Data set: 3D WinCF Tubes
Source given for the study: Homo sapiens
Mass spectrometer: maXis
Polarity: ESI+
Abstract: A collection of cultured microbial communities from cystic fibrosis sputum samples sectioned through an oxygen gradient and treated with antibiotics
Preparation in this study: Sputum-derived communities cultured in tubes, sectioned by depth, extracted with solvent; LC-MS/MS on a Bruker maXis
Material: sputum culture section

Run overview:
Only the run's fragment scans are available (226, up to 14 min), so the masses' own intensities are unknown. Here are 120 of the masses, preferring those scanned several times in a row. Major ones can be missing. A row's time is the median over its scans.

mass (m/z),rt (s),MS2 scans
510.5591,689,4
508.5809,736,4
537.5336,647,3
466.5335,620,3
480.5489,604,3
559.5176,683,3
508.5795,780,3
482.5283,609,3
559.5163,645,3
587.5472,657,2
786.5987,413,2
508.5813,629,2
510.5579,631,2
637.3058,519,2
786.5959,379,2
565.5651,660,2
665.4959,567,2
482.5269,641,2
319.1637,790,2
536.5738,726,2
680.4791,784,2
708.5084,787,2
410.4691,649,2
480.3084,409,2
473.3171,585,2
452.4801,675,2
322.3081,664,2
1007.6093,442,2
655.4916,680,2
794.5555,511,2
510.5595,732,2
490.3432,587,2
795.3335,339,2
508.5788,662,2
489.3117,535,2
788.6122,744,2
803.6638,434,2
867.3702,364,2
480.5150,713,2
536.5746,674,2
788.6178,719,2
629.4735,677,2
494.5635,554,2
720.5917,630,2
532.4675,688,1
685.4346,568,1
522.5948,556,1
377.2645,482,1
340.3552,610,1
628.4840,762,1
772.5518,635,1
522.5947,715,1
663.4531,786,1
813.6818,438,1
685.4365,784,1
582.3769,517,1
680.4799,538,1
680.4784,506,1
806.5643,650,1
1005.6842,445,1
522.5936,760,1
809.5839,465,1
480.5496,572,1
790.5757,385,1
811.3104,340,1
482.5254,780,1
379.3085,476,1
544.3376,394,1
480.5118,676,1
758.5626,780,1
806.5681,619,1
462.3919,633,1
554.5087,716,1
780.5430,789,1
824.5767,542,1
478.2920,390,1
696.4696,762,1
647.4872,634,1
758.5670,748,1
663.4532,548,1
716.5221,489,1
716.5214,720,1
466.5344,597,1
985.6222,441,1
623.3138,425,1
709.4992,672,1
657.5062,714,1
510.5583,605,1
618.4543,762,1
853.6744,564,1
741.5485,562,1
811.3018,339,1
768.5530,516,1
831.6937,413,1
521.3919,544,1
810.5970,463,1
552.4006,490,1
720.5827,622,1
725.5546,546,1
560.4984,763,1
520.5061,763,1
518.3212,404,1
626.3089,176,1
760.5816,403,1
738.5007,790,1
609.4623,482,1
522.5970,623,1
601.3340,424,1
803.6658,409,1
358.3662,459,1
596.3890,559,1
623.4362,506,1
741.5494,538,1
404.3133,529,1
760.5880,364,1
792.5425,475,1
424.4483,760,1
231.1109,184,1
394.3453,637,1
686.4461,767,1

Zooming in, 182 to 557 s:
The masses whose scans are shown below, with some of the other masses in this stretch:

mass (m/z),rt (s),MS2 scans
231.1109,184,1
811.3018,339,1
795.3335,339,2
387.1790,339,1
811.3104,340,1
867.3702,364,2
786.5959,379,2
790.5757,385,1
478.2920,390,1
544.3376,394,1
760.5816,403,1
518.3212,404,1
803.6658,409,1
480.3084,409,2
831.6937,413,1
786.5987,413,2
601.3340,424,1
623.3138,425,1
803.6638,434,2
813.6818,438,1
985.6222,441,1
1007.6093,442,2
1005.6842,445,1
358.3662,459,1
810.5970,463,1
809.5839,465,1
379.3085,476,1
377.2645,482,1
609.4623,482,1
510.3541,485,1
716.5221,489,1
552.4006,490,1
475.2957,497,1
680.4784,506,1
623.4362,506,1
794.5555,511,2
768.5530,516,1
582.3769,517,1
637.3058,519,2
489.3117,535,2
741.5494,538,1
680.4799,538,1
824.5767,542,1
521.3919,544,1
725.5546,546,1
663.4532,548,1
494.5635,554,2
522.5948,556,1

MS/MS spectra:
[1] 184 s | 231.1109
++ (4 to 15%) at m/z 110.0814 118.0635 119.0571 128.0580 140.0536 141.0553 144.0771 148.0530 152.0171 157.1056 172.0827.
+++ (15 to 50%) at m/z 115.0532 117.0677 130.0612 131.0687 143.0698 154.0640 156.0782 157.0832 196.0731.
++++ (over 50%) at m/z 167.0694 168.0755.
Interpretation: Neutral losses: H2O + NH3 to 196.0731, C2H5NO2 to 156.0782. Fragment formulas: 154.0640 C11H8N+, 115.0532 C9H7+. Tentative composition C13H15N2O2+. Some main peaks are unassigned, so the spectrum may be mixed.

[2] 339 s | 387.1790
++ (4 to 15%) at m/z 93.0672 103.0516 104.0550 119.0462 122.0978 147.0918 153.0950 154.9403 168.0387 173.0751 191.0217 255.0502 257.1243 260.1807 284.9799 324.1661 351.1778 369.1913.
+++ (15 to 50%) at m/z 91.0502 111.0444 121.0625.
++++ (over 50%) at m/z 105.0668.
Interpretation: Tentative composition C22H27O6+. A better scan would help confirm this. Some main peaks are unassigned, so the spectrum may be mixed.

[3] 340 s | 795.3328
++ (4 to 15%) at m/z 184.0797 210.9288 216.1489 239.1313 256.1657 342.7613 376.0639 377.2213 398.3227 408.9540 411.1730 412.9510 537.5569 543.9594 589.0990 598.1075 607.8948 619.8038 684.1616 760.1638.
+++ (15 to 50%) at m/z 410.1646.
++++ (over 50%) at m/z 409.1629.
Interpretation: Tentative composition C44H52NaO12+. This ion alone may not settle the call.

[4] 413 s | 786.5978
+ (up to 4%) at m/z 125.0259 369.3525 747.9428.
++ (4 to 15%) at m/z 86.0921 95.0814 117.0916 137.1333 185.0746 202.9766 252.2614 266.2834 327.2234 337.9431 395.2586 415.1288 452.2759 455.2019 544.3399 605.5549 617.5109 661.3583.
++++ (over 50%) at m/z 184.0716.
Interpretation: Assigned ions: 617.5109 C39H69O5+, 544.3399 C28H51NO7P+, 395.2586 C26H35O3+, 266.2834 C18H36N+, 137.1333 C10H17+, 117.0916 C6H13O2+. Fragments are those of a phosphatidylcholine. Mass fits PC 36:2, C44H84NO8P, as [M+H]+. Only the total of carbons and double bonds is known.

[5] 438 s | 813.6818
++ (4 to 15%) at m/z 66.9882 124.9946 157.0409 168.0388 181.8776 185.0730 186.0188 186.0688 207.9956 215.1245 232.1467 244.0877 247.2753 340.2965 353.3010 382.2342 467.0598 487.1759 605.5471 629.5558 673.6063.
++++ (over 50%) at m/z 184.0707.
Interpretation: Level 3: SM 42:2;O2 | C47H93N2O6P | [M+H]+.

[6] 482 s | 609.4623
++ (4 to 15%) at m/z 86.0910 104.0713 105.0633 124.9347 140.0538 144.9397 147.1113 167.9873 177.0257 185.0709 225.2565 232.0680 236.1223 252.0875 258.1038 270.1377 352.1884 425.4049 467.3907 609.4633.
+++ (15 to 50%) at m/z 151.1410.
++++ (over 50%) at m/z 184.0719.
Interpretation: Low-mass fragments fit 147.1113 C6H15N2O2+, 104.0713 C4H10NO2+. Formula: undetermined. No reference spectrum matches.

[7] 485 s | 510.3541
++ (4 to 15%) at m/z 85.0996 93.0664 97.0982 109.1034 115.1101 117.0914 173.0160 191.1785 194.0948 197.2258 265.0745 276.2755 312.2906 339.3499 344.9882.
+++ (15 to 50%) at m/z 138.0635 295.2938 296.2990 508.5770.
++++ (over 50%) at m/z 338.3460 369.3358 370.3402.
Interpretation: Peaks explained: 369.3358 C23H45O3+, 312.2906 C19H38NO2+, 197.2258 C14H29+, 85.0996 C6H13+. Fragments are those of a lysophosphatidylethanolamine. Mass fits LPE 20:0, C25H52NO7P, as [M+H]+. Branching and the place of the chain on the backbone are not determined.

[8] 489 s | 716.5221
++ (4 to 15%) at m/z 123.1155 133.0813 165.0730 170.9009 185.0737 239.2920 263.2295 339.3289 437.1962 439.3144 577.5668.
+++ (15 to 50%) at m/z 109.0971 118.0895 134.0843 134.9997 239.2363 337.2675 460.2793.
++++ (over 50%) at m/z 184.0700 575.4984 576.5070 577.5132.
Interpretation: Neutral losses: C2H8NO4P to 575.4984. Assigned product ions: 576.5070 C33H71NO4P+, 575.4984 C37H67O4+, 239.2363 C16H31O+. The ion is C39H75NO8P+.

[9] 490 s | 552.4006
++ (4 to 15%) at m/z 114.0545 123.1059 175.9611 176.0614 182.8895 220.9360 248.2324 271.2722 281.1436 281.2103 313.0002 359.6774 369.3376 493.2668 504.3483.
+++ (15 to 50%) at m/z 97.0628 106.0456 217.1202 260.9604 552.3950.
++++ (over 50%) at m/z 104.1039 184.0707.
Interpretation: Assigned ions: 281.2103 C17H29O3+, 217.1202 C14H17O2+, 114.0545 C5H8NO2+. Tentative composition C28H59NO7P+.

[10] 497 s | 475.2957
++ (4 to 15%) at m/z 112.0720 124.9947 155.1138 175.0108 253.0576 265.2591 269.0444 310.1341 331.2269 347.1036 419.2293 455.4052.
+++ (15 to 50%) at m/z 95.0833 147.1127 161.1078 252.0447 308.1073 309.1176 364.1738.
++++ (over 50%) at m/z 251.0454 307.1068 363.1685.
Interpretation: Neutral losses: C4H8 to 419.2293. Fragments: 363.1685 C20H28O4P+, 307.1068 C16H20O4P+, 251.0454 C12H12O4P+. Tentative composition C28H44O4P+. Likely class: Organic phosphoric acids and derivatives.
Structure candidates for C28H43O4P [M+H]+, most likely first:
- CC(C)(C)CC(C)(C)c1ccc(OP(=O)(O)Oc2ccc(C(C)(C)CC(C)(C)C)cc2)cc1: 18%
- bis(2,4-ditert-butylphenyl) hydrogen phosphate, CC(C)(C)c1ccc(OP(=O)(O)Oc2ccc(C(C)(C)C)cc2C(C)(C)C)c(C(C)(C)C)c1: 5%
- bis(4-tert-butylphenyl) 2-ethylhexyl phosphate, CCCCC(CC)COP(=O)(Oc1ccc(C(C)(C)C)cc1)Oc1ccc(C(C)(C)C)cc1: 3%
- other: 74%

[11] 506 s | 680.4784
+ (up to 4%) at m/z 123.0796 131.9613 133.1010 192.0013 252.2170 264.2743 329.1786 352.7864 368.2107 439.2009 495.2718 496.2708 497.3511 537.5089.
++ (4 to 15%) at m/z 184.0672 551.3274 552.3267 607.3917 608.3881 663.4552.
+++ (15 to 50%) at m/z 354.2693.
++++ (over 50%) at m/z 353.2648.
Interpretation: Assigned ions: 607.3917 C38H56O4P+, 551.3274 C34H48O4P+. Tentative composition C42H67NO4P+. Some main peaks are unassigned, so the spectrum may be mixed.

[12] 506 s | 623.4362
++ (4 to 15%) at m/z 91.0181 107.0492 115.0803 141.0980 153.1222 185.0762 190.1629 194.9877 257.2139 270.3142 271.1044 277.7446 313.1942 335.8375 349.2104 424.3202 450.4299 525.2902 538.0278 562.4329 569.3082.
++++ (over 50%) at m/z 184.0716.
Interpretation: Tentatively the lipid PC 23:1 (C31H60NO8P, [M+NH4]+). A better scan would help confirm this.

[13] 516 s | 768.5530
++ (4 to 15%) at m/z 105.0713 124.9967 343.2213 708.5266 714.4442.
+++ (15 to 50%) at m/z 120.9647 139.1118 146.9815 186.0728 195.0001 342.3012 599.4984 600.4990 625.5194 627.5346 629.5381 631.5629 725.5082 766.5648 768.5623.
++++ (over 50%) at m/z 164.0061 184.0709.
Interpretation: Neutral losses: C2H4O2 to 708.5266, C2H8NO4P to 627.5346. Peaks explained: 725.5082 C41H74O8P+, 627.5346 C41H71O4+, 342.3012 C20H40NO3+, 139.1118 C9H15O+. Tentative composition C43H79NO8P+. Likely class: Glycerophospholipids.

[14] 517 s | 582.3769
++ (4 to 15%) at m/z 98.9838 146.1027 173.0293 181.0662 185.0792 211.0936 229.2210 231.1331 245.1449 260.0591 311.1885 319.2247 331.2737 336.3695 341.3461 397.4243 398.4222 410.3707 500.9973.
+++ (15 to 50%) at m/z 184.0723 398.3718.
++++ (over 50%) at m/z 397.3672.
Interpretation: Assigned ions: 397.3672 C25H49O3+, 319.2247 C20H31O3+, 185.0792 C9H13O4+, 98.9838 H4O4P+. Tentatively the lipid PS O-22:0 (C28H56NO9P, [M+H]+).

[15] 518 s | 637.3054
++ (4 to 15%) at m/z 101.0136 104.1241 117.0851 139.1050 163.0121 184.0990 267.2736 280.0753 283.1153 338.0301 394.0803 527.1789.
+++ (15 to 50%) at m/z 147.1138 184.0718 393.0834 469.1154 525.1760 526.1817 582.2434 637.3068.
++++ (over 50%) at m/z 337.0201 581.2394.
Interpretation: Neutral losses: C4H8 to 581.2394. Formula: undetermined. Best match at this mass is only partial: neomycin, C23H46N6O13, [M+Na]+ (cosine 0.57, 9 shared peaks).

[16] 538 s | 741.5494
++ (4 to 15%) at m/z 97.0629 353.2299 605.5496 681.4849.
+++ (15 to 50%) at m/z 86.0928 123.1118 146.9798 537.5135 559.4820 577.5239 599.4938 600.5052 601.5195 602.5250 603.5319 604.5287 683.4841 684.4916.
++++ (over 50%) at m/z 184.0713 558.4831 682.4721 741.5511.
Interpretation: Neutral losses: C3H9N to 682.4721. Fragments: 684.4916 C36H72NNaO7P+, 682.4721 C36H70NNaO7P+, 681.4849 C37H71NaO7P+, 602.5250 C35H73NO4P+, 97.0629 C4H10NaO+. Probably SM 34:1;O3, C39H79N2O7P, as [M+Na]+.

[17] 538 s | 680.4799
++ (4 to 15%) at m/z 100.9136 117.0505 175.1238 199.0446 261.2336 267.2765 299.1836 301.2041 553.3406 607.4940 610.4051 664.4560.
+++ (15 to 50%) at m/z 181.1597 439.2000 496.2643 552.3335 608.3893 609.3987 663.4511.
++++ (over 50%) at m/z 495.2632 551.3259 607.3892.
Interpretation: Neutral losses: NH3 to 663.4511. Tentative composition C42H67NO4P+. Likely class: Organic phosphoric acids and derivatives. A better scan would help confirm this.

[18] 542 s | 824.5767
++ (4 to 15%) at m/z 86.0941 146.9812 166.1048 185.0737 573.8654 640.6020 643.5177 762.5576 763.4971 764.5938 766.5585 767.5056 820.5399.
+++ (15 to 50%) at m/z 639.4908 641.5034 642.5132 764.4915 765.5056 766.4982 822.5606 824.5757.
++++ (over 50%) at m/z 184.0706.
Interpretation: Neutral losses: C3H9N to 765.5056. Fragment formulas: 766.4982 C40H74NNaO9P+, 765.5056 C41H75NaO9P+. Tentative composition C44H84NNaO9P+. Likely class: Glycerophospholipids.

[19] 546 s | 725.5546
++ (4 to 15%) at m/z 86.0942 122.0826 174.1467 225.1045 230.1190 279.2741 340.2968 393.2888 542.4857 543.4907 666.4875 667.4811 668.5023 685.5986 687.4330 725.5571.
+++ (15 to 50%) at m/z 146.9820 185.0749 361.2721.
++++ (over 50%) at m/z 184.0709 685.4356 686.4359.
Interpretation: Tentative composition C41H78N2O6P+. A better scan would help confirm this. Some main peaks are unassigned, so the spectrum may be mixed.

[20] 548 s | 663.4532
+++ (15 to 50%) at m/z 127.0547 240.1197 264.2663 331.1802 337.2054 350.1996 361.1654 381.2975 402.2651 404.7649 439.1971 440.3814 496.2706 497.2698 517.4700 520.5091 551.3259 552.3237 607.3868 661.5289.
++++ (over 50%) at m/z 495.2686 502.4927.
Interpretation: Neutral losses: C4H8 to 607.3868. Tentative composition C42H64O4P+.

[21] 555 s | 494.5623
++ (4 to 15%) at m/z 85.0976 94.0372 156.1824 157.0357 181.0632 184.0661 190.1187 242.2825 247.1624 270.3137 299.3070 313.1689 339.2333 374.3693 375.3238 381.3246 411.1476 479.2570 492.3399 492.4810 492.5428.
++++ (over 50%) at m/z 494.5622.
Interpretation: Tentative composition C34H72N+. A better scan would help confirm this.

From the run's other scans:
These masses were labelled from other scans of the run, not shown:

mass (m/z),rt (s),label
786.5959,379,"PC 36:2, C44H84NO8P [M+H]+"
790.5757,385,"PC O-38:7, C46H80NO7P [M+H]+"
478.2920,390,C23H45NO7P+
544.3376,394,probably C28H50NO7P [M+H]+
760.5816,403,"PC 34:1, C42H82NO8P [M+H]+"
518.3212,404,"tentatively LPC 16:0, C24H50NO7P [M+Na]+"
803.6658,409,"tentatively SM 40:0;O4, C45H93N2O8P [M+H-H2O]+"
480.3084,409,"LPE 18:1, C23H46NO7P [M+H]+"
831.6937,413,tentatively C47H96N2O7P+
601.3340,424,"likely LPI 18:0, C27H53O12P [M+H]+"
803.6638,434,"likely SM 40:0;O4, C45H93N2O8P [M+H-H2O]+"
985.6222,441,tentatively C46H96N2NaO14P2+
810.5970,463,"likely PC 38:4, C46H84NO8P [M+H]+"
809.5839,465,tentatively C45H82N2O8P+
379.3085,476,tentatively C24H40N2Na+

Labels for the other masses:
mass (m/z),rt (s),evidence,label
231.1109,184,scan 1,tentatively C13H15N2O2+ (the spectrum may be mixed)
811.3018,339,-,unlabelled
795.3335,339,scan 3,tentatively C44H52NaO12+
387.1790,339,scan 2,tentatively C22H27O6+ (the spectrum may be mixed)
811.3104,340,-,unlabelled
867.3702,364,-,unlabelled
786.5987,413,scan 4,"PC 36:2, C44H84NO8P [M+H]+"
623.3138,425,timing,probably [M+Na]+ of the molecule that gives 601.3340 (likely LPI 18:0)
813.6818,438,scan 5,"SM 42:2;O2, C47H93N2O6P [M+H]+"
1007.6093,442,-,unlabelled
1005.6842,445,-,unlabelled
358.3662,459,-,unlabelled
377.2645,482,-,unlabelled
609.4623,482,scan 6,unlabelled
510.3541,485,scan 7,"LPE 20:0, C25H52NO7P [M+H]+"
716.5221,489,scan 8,probably C39H75NO8P+
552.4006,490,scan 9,tentatively C28H59NO7P+
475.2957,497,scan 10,tentatively C28H44O4P+
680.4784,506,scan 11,tentatively C42H67NO4P+ (the spectrum may be mixed)
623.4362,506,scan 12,"tentatively PC 23:1, C31H60NO8P [M+NH4]+"
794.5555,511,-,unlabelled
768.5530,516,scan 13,tentatively C43H79NO8P+
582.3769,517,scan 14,"tentatively PS O-22:0, C28H56NO9P [M+H]+"
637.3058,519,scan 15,unlabelled
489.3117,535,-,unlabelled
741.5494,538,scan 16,"likely SM 34:1;O3, C39H79N2O7P [M+Na]+"
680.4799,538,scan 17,tentatively C42H67NO4P+
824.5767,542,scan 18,tentatively C44H84NNaO9P+
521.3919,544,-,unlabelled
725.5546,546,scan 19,tentatively C41H78N2O6P+ (the spectrum may be mixed)
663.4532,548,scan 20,tentatively C42H64O4P+
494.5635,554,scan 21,tentatively C34H72N+
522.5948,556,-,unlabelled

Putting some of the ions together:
- At 424 s, 2 masses probably come from one molecule, likely LPI 18:0 (C27H53O12P): 601.3340 [M+H]+ and 623.3138 [M+Na]+.